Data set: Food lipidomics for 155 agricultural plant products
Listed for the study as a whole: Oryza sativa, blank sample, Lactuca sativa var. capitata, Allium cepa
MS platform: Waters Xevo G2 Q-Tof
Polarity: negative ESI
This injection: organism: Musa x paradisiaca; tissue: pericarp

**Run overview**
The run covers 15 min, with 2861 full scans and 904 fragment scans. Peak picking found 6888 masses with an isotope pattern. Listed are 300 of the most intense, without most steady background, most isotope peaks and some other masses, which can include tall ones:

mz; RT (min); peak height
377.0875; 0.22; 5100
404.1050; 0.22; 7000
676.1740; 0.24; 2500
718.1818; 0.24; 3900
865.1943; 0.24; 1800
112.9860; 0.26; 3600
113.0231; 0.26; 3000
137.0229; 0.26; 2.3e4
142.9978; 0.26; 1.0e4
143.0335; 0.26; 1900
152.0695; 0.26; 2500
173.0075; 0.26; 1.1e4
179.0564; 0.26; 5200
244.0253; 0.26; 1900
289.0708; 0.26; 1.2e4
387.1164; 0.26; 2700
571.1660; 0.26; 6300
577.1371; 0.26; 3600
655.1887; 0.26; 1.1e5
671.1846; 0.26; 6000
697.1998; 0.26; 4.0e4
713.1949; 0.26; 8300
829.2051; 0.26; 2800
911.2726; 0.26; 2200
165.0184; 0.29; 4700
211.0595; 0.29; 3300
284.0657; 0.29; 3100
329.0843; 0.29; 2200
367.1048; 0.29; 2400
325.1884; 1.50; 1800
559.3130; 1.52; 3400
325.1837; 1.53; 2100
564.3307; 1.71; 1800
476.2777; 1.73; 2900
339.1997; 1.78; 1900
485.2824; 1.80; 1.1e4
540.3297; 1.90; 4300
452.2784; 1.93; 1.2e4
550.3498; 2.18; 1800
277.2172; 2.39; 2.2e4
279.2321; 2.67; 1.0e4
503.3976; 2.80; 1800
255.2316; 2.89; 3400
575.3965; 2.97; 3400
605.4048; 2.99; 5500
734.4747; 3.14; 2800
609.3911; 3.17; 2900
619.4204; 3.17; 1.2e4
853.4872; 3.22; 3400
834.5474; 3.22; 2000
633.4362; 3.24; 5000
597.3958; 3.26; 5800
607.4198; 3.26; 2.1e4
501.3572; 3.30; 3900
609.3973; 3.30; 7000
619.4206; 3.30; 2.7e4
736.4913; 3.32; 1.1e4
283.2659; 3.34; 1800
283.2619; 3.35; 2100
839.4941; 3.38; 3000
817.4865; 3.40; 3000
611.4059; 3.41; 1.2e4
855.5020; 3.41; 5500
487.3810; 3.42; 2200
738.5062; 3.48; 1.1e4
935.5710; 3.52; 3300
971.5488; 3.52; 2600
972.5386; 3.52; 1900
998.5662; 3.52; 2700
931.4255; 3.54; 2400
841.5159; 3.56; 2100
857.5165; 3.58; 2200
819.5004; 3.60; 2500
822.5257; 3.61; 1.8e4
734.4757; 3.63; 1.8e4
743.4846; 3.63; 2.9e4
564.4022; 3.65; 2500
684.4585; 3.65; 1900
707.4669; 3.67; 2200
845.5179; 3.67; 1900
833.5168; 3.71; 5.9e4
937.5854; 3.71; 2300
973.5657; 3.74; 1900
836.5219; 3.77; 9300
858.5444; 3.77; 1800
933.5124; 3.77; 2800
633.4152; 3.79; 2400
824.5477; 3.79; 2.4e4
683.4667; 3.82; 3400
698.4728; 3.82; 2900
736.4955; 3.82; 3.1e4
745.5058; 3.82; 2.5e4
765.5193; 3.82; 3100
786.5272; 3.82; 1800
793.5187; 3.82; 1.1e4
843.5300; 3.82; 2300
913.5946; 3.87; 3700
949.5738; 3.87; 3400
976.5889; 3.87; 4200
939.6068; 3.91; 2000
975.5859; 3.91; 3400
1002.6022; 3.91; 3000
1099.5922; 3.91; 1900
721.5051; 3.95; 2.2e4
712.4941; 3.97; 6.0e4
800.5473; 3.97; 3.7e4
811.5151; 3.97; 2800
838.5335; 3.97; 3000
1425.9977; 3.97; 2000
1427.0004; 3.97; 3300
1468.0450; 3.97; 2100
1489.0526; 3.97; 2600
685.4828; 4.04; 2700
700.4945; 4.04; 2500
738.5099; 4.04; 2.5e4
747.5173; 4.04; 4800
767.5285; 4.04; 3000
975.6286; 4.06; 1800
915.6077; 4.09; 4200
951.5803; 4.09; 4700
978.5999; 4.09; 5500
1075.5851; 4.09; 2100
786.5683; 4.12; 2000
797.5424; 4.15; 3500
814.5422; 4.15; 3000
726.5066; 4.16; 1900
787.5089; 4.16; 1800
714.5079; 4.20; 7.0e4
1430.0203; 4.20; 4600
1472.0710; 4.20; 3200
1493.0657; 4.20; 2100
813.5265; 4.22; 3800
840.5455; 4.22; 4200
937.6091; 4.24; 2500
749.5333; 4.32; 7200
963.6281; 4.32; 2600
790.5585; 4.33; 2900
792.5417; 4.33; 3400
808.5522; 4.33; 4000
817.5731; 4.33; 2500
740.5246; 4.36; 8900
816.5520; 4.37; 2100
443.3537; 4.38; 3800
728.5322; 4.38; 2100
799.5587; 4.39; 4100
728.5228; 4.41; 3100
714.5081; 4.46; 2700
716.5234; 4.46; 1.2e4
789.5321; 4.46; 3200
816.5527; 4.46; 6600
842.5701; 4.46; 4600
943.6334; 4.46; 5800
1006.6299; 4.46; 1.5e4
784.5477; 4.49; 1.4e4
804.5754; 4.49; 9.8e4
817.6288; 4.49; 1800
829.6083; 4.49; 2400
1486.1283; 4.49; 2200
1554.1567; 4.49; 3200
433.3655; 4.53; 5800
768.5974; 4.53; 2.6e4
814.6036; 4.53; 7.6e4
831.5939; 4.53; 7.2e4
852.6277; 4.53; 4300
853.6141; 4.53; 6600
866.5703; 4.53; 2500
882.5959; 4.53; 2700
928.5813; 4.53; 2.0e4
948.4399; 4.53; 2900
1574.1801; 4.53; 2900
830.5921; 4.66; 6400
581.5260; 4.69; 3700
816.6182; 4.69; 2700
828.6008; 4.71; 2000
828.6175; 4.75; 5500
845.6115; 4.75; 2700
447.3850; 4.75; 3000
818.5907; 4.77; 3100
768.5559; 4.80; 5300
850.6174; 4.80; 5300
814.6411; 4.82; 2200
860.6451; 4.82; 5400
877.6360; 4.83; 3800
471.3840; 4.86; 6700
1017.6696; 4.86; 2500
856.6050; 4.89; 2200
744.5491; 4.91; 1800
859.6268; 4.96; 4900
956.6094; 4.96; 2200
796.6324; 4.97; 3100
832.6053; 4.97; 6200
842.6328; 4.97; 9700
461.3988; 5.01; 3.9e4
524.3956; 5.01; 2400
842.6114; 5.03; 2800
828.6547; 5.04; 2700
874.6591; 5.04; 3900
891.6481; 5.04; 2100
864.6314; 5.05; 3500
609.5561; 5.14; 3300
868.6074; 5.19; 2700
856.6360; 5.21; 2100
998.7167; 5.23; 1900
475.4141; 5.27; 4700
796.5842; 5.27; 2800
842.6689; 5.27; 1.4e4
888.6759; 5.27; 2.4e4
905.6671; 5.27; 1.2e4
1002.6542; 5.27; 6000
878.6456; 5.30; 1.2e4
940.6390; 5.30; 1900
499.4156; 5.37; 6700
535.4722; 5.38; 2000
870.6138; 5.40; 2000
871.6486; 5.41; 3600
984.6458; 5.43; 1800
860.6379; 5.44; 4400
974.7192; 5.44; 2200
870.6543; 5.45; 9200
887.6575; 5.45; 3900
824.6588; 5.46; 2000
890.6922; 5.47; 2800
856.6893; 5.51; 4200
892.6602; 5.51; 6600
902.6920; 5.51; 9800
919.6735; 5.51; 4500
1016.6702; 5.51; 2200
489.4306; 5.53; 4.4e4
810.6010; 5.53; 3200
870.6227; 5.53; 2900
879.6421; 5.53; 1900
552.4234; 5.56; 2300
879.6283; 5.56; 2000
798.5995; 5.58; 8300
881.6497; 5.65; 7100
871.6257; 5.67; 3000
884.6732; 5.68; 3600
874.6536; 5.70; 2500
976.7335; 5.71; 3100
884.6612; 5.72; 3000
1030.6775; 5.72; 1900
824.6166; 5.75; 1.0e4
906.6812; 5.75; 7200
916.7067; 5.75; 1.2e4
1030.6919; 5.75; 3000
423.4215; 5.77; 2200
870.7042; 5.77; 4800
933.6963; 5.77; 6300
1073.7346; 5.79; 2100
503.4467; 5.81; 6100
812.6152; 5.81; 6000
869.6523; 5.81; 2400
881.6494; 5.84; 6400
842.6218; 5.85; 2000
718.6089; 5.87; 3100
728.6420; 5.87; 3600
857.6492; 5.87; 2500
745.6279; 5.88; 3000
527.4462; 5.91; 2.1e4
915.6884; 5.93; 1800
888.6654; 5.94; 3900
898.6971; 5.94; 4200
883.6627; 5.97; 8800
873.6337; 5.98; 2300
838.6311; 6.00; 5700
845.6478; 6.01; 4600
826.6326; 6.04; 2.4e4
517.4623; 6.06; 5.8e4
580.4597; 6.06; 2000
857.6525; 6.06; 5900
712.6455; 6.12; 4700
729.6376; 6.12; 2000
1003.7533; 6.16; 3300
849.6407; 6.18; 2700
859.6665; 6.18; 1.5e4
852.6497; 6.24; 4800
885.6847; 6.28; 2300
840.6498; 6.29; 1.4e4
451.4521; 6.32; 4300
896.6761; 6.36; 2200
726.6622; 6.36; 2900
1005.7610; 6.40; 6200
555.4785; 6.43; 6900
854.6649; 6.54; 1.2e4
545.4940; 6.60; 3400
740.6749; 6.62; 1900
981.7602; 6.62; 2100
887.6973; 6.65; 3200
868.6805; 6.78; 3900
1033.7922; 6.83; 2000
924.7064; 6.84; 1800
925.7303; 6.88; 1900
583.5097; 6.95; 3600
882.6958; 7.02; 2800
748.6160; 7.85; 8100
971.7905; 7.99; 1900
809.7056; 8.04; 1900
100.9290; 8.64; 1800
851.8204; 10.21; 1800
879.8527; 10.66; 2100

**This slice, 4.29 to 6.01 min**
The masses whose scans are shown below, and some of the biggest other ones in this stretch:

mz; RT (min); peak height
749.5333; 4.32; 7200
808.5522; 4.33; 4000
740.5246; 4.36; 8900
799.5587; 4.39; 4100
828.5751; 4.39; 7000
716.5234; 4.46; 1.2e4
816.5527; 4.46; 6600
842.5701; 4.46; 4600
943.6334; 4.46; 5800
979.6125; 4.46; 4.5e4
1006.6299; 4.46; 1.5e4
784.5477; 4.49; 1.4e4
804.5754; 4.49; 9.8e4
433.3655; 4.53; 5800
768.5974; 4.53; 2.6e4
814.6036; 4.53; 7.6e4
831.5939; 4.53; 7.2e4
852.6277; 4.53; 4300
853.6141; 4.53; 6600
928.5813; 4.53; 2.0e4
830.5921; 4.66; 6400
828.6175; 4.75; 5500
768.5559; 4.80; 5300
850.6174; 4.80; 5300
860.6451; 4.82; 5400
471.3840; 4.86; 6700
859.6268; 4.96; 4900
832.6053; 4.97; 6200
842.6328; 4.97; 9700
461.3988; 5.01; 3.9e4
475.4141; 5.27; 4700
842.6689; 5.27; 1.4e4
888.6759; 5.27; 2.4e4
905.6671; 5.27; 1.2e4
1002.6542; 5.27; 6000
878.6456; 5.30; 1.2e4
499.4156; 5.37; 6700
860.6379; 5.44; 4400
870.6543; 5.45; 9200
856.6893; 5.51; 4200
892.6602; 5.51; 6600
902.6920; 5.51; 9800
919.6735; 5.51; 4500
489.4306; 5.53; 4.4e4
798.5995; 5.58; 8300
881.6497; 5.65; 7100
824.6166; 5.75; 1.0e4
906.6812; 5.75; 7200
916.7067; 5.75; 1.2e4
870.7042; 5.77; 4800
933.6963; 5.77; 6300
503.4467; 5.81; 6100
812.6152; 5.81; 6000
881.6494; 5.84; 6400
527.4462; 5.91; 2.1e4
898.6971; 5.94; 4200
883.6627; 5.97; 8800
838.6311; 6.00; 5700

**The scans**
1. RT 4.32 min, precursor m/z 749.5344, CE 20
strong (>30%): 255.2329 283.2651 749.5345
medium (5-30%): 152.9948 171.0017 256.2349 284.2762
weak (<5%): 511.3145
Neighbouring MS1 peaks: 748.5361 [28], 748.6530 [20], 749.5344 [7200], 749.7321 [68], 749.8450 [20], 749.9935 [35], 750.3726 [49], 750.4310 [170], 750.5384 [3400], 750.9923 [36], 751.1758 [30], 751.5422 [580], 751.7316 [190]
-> PG 16:0_18:0, C40H79O10P, [M-H]-; phosphatidylglycerol (or its isomer BMP) by its class-specific fragments. Branching and the place of the chain on the backbone are not determined.
Annotated peaks:
  152.9948 C3H6O5P-
  255.2329 C16H31O2-
  283.2651 C18H35O2-
  749.5345 precursor

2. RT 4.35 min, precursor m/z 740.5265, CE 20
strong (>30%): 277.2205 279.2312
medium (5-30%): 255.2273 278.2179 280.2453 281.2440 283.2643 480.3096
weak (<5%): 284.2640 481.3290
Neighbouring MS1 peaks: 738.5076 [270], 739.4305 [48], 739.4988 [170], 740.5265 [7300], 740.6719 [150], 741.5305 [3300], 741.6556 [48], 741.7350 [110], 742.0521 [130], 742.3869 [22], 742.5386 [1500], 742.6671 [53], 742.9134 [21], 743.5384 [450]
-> Ion formula C41H75NO8P-; adduct and structure open. This scan alone may not settle the call.

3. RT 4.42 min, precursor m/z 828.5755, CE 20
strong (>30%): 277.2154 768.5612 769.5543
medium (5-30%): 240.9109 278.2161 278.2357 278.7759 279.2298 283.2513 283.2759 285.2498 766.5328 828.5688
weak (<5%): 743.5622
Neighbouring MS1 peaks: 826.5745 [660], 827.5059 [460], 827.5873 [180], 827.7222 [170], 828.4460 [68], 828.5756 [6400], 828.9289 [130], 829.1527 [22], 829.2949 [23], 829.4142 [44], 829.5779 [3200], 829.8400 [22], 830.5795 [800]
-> Tentatively the lipid PC 36:3 (C44H82NO8P, [M+HCOO]-).

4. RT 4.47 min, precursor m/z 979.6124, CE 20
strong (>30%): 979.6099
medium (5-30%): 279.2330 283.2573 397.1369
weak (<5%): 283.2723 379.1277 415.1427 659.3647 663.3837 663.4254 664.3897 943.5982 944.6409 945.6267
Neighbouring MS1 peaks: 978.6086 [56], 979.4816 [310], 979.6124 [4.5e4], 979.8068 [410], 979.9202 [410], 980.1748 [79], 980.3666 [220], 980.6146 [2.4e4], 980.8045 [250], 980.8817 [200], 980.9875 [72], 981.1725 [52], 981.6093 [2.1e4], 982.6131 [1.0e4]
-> Precursor loses H2S to 945.6267, 2 H2O to 943.5982.

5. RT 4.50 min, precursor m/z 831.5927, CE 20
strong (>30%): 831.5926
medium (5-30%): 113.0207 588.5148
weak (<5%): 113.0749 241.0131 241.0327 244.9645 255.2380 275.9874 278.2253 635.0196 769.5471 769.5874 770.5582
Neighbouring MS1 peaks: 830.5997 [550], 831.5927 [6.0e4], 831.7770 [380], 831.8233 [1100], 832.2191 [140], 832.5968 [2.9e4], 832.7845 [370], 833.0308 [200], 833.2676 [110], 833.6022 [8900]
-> Best ion formula, uncertain: C45H85NO10P-. The selected precursor is its M+1 isotope peak.

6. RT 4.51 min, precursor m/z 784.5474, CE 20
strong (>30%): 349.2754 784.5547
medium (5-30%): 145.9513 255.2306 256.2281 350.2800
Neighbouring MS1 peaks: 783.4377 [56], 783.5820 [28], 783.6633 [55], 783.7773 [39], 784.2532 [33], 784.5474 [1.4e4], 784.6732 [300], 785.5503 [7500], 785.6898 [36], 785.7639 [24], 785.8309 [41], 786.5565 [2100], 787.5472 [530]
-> Tentatively the lipid PE 38:3;O (C43H80NO9P, [M-H]-).
Annotated peaks:
  256.2281 C15H30NO2-
  349.2754 C22H37O3-
  784.5547 precursor

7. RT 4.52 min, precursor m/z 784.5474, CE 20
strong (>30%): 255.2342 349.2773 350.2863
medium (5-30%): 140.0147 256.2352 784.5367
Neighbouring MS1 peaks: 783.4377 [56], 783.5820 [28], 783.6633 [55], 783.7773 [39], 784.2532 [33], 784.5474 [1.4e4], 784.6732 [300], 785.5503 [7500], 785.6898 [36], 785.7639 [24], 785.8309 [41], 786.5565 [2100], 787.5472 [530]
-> Tentatively the lipid PE 38:3;O (C43H80NO9P, [M-H]-).
Annotated peaks:
  255.2342 C16H31O2-

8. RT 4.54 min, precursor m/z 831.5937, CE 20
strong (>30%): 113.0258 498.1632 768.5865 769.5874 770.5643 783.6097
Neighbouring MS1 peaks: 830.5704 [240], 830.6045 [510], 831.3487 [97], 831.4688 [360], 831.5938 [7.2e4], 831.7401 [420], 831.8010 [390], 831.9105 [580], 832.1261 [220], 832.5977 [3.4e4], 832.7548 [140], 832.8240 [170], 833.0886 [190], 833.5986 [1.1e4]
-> Best ion formula, uncertain: C45H85NO10P-. The selected precursor is its M+1 isotope peak.

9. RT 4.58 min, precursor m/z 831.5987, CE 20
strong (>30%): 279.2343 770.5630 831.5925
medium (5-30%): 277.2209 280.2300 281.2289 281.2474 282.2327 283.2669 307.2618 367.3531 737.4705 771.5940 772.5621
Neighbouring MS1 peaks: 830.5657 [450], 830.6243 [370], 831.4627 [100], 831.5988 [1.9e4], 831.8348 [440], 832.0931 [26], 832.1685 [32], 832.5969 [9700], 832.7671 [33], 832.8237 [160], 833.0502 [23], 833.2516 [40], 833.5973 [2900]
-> Likely the lipid PC 36:2 (C44H84NO8P, [M+HCOO]-). The selected precursor is its M+1 isotope peak.

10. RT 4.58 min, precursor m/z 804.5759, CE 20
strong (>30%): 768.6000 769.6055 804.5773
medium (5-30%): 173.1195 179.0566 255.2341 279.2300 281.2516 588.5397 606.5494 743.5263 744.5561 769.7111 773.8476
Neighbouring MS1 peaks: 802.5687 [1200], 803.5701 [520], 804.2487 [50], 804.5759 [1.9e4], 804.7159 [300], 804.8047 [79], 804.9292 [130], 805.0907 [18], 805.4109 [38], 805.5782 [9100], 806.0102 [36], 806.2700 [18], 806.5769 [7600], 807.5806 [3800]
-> Best ion formula, uncertain: C43H83NO10P-. Much of the strong signal is not assigned to this ion.

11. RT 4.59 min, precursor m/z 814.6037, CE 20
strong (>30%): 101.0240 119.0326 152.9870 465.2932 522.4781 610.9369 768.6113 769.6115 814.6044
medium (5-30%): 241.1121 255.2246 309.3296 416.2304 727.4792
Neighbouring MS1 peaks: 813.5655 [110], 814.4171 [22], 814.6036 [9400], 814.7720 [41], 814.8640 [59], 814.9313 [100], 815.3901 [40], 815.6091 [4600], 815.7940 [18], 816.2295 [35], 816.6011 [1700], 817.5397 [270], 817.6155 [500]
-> Ion formula C45H84NO11-; adduct and structure open. This scan alone may not settle the call.

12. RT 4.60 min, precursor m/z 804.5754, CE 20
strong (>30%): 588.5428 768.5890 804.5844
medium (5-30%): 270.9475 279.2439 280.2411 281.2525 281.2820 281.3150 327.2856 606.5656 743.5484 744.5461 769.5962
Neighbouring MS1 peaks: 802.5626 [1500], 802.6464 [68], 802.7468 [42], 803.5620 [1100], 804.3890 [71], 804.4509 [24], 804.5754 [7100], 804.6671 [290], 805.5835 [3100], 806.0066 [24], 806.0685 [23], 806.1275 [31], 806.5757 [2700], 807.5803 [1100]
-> Elutes with scan 11, and the two masses fit one molecule, C44H83NO9, as [M+HCOO]- there and [M+Cl]- here. Without that clue: Best ion formula, uncertain: C43H83NO10P-.

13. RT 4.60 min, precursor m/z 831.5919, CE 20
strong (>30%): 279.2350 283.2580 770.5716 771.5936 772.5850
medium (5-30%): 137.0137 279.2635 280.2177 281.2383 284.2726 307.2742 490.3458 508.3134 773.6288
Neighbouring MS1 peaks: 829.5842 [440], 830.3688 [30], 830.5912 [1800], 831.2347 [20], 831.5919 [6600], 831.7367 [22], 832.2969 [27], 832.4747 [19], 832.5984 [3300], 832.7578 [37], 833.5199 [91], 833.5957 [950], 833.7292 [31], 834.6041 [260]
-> Comes out with scan 11, and together they fit one molecule, C44H83NO9, as [M+HCOO]- there and [M+NO3]- here. From this scan alone: Tentatively the lipid PC 36:2 (C44H84NO8P, [M+HCOO]-). The selected precursor is its M+1 isotope peak.

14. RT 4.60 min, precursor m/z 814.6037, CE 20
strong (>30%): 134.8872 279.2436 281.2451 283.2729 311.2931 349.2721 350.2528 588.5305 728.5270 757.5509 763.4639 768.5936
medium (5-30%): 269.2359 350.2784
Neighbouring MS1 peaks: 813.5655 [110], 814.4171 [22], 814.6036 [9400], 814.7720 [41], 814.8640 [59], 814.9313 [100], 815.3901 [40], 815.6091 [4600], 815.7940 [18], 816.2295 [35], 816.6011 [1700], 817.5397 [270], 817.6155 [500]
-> Best ion formula, uncertain: C45H84NO11-. This scan alone may not settle the call.
Annotated peaks:
  311.2931 C20H39O2-
  349.2721 C22H37O3-
  350.2528 C17H36NO6-
  728.5270 C40H74NO10- loss of C5H10O
  757.5509 C42H77O11- loss of C3H7N
  768.5936 C44H82NO9- loss of CH2O2

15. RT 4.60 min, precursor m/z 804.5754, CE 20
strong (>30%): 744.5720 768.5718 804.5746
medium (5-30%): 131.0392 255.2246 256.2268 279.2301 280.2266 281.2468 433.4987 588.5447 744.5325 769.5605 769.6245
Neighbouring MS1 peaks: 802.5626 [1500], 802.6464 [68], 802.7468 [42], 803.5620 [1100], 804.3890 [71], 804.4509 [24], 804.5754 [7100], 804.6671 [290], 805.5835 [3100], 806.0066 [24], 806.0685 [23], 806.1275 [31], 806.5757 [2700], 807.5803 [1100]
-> Appears at about the same time as scan 11, and together they fit one molecule, C44H83NO9, as [M+HCOO]- there and [M+Cl]- here. From this scan alone: Best ion formula, uncertain: C43H83NO10P-.

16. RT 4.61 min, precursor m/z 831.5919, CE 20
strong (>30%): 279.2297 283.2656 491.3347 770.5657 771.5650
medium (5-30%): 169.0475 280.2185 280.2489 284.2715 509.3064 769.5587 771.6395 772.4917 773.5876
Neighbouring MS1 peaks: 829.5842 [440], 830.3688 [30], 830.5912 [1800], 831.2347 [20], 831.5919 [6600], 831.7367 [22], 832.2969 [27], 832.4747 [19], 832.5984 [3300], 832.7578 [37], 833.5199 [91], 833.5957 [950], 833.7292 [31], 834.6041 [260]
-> Comes out with scan 11, and the two masses fit one molecule, C44H83NO9, as [M+HCOO]- there and [M+NO3]- here. Going by this scan only: Ion formula C45H85NO10P-; adduct and structure open. The selected precursor is its M+1 isotope peak.

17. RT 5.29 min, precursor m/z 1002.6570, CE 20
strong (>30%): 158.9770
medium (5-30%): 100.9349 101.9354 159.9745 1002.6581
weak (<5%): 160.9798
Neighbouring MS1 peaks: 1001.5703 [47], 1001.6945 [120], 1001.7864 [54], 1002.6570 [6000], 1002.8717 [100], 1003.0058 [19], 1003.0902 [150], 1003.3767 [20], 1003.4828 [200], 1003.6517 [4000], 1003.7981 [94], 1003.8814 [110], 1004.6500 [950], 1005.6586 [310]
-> Best ion formula, uncertain: C51H96F3NO12P-. Another ion of the same compound would help confirm this.

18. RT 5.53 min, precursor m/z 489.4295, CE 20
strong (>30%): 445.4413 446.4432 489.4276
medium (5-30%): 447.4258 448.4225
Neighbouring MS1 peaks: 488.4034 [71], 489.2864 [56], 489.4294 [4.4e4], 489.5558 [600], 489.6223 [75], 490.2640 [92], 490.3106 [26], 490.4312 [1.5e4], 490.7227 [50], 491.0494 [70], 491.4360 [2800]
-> Best ion formula, uncertain: C30H58NaO3-. Another ion of the same compound would help confirm this.
Annotated peaks:
  445.4413 C29H58NaO- loss of CO2
  489.4276 precursor

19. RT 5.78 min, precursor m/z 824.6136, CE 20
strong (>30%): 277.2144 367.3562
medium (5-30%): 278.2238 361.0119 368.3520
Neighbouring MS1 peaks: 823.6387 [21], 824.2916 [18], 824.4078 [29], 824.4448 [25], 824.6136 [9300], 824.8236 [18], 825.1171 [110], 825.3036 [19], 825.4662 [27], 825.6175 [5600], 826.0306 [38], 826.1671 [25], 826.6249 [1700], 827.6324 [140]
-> Ion formula C47H87NO8P-; adduct and structure open.

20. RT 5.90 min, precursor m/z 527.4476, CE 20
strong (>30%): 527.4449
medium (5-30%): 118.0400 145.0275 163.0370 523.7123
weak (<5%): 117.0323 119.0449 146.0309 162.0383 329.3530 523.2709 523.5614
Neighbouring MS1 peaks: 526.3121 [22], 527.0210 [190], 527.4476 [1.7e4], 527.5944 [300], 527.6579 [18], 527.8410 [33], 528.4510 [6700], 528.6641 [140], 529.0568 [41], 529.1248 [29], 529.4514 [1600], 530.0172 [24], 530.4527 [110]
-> Best ion formula, uncertain: C35H59O3-. Another ion of the same compound would help confirm this.

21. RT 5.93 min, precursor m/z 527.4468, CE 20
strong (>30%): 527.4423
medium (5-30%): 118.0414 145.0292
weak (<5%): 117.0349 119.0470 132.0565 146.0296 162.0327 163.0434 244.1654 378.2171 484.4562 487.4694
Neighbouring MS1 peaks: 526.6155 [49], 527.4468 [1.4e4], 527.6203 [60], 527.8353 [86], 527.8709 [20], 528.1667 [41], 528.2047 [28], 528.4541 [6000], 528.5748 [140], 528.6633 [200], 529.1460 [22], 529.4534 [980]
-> Best ion formula, uncertain: C35H59O3-. Another ion of the same compound would help confirm this.
Annotated peaks:
  117.0349 C8H5O-
  145.0292 C9H5O2-
  527.4423 precursor

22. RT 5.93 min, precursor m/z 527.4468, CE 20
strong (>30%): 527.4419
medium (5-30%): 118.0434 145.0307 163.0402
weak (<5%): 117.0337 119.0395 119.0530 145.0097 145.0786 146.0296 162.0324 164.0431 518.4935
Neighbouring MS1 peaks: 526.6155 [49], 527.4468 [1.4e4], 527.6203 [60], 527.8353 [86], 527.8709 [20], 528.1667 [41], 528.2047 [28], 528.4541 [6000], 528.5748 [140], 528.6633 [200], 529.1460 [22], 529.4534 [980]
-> [M-H]- of C35H60O3; a weak lead is hexacosyl (E)-3-(4-hydroxyphenyl)prop-2-enoate, CCCCCCCCCCCCCCCCCCCCCCCCCCOC(=O)C=Cc1ccc(O)cc1 or something close to it. Likely class: Cinnamic acids and derivatives.
Annotated peaks:
  117.0337 C8H5O-
  145.0307 C9H5O2-
  163.0402 C9H7O3-
  527.4419 precursor

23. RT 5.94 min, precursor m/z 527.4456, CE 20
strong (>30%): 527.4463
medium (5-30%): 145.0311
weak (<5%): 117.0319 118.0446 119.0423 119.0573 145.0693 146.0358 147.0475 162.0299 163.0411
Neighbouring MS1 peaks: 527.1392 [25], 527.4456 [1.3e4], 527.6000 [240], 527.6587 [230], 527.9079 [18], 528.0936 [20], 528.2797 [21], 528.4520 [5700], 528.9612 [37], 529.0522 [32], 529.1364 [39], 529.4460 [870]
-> Ion formula C35H59O3-; adduct and structure open. This scan alone may not settle the call.

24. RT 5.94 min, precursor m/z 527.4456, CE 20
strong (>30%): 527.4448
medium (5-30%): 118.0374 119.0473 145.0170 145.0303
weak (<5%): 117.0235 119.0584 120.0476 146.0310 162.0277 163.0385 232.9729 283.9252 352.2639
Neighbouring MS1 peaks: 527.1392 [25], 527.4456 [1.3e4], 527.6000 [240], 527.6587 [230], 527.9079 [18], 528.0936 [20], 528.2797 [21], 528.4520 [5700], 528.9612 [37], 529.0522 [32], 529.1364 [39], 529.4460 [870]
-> Best ion formula, uncertain: C35H59O3-. Another ion of the same compound would help confirm this.

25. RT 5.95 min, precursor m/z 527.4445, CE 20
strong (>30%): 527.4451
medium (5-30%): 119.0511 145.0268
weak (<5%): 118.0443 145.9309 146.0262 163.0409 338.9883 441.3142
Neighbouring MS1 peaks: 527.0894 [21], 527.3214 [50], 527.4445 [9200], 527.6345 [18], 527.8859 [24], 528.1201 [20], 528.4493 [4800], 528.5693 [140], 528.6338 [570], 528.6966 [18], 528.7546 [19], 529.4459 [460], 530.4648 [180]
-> Ion formula C35H59O3-; adduct and structure open. This scan alone may not settle the call.

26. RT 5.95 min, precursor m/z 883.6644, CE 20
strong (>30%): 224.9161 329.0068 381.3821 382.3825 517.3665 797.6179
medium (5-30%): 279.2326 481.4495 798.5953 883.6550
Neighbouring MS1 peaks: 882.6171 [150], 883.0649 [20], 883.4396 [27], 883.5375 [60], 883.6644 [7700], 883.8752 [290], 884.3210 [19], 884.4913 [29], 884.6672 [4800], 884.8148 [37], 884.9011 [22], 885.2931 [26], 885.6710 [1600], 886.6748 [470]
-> Best ion formula, uncertain: C54H91O9-. This scan alone may not settle the call.

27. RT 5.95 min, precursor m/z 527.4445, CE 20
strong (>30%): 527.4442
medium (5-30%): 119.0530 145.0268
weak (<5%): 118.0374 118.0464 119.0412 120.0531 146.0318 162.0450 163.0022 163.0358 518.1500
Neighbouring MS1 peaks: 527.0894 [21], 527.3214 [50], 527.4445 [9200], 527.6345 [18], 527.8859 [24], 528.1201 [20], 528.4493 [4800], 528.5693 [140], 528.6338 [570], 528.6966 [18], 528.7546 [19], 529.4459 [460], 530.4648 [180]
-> Ion formula C35H59O3-; adduct and structure open. This scan alone may not settle the call.

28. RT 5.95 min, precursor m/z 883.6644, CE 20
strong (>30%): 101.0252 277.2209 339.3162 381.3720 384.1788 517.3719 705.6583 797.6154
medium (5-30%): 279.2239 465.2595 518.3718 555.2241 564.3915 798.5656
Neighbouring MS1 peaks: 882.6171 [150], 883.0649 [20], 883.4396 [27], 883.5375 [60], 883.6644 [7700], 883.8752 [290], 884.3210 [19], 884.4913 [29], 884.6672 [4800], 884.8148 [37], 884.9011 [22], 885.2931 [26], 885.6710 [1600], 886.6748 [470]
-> [M+HCOO]- of C53H90O7; a weak lead is CCCCCC=CCC=CCCCCCCCC(=O)OCC1OC(OC2CCC3(C)C(=CCC4C3CCC3(C)C(C(C)CCC(CC)C(C)C)CCC43)C2)C(O)C(O)C1O or something close to it. This scan alone may not settle the call.
Annotated peaks:
  101.0252 C4H5O3-
  381.3720 C25H49O2-
  517.3719 C28H53O8-
  705.6583 C49H85O2- loss of C5H6O7
  797.6154 C53H81O5-

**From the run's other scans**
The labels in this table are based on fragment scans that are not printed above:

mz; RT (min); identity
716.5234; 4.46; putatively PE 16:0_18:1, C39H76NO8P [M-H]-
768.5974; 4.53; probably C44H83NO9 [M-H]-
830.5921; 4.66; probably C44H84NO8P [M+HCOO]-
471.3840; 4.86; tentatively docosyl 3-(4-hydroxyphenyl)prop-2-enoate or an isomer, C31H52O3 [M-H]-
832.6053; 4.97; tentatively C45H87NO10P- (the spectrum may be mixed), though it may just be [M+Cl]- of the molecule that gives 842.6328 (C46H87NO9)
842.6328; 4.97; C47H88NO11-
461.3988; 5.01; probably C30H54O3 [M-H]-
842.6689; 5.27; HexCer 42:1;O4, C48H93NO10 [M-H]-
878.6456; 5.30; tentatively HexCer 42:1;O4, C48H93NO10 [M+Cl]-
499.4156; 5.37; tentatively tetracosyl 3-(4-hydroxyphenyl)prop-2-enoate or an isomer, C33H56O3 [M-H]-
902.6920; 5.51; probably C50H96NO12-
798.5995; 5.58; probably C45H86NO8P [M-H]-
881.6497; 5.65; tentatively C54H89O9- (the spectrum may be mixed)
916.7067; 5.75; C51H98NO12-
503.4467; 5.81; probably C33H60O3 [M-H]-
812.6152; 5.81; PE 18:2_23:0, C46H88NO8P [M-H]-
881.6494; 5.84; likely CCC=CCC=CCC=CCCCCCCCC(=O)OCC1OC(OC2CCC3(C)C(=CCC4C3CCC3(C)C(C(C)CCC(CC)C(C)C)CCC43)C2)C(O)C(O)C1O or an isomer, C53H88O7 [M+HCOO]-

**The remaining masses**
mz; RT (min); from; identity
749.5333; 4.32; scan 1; PG 16:0_18:0 or its isomer BMP, C40H79O10P [M-H]-
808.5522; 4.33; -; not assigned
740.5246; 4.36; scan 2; probably C41H75NO8P-
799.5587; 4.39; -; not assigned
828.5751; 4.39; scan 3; tentatively PC 36:3, C44H82NO8P [M+HCOO]-
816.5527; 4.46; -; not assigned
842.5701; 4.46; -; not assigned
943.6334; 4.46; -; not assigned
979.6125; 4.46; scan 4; not assigned
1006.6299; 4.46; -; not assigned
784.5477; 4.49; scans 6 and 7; tentatively PE 38:3;O, C43H80NO9P [M-H]-
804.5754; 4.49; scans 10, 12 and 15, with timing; tentatively C43H83NO10P- (the spectrum may be mixed), though it may just be [M+Cl]- of the molecule that gives 768.5974 (C44H83NO9)
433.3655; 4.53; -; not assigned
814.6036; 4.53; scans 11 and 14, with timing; probably [M+HCOO]- of the molecule that gives 768.5974 (C44H83NO9)
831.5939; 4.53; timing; probably [M+NO3]- of the molecule that gives 768.5974 (C44H83NO9)
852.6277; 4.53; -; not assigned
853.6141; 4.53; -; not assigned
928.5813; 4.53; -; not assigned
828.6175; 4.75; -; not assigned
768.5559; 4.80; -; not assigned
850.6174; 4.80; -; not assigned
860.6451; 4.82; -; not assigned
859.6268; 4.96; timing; probably [M+NO3]- of the molecule that gives 842.6328 (C46H87NO9)
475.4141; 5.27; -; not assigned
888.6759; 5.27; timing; probably [M+HCOO]- of the molecule that gives 842.6689 (HexCer 42:1;O4)
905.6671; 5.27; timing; probably [M+NO3]- of the molecule that gives 842.6689 (HexCer 42:1;O4)
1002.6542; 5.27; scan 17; tentatively C51H96F3NO12P-
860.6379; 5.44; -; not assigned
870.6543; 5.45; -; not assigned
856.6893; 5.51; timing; probably [M-H]- of the molecule that gives 902.6920 (C49H95NO10)
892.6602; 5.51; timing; probably [M+Cl]- of the molecule that gives 902.6920 (C49H95NO10)
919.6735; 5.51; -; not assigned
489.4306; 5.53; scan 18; tentatively C30H58NaO3-
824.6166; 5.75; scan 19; probably C47H87NO8P-
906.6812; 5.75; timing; probably [M+Cl]- of the molecule that gives 916.7067 (C50H97NO10)
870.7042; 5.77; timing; probably [M-H]- of the molecule that gives 916.7067 (C50H97NO10)
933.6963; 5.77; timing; probably [M+NO3]- of the molecule that gives 916.7067 (C50H97NO10)
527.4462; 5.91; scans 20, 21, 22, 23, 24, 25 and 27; tentatively hexacosyl (E)-3-(4-hydroxyphenyl)prop-2-enoate or an isomer, C35H60O3 [M-H]-
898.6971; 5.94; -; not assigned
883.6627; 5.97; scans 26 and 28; tentatively CCCCCC=CCC=CCCCCCCCC(=O)OCC1OC(OC2CCC3(C)C(=CCC4C3CCC3(C)C(C(C)CCC(CC)C(C)C)CCC43)C2)C(O)C(O)C1O or an isomer, C53H90O7 [M+HCOO]-
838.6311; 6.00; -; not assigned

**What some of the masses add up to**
- At 4.53 min, 3 masses probably come from one molecule, C44H83NO9: 768.5974 [M-H]-, 814.6036 [M+HCOO]- and 831.5939 [M+NO3]-.
- At 4.97 min, 2 masses probably come from one molecule, C46H87NO9: 842.6328 [M+HCOO]- and 859.6268 [M+NO3]-.
- At 5.27 min, 3 masses probably come from one molecule, HexCer 42:1;O4 (C48H93NO10): 842.6689 [M-H]-, 888.6759 [M+HCOO]- and 905.6671 [M+NO3]-.
- At 5.51 min, 3 masses probably come from one molecule, C49H95NO10: 902.6920 [M+HCOO]-, 856.6893 [M-H]- and 892.6602 [M+Cl]-.
- At 5.75 min, 4 masses probably come from one molecule, C50H97NO10: 916.7067 [M+HCOO]-, 870.7042 [M-H]-, 906.6812 [M+Cl]- and 933.6963 [M+NO3]-.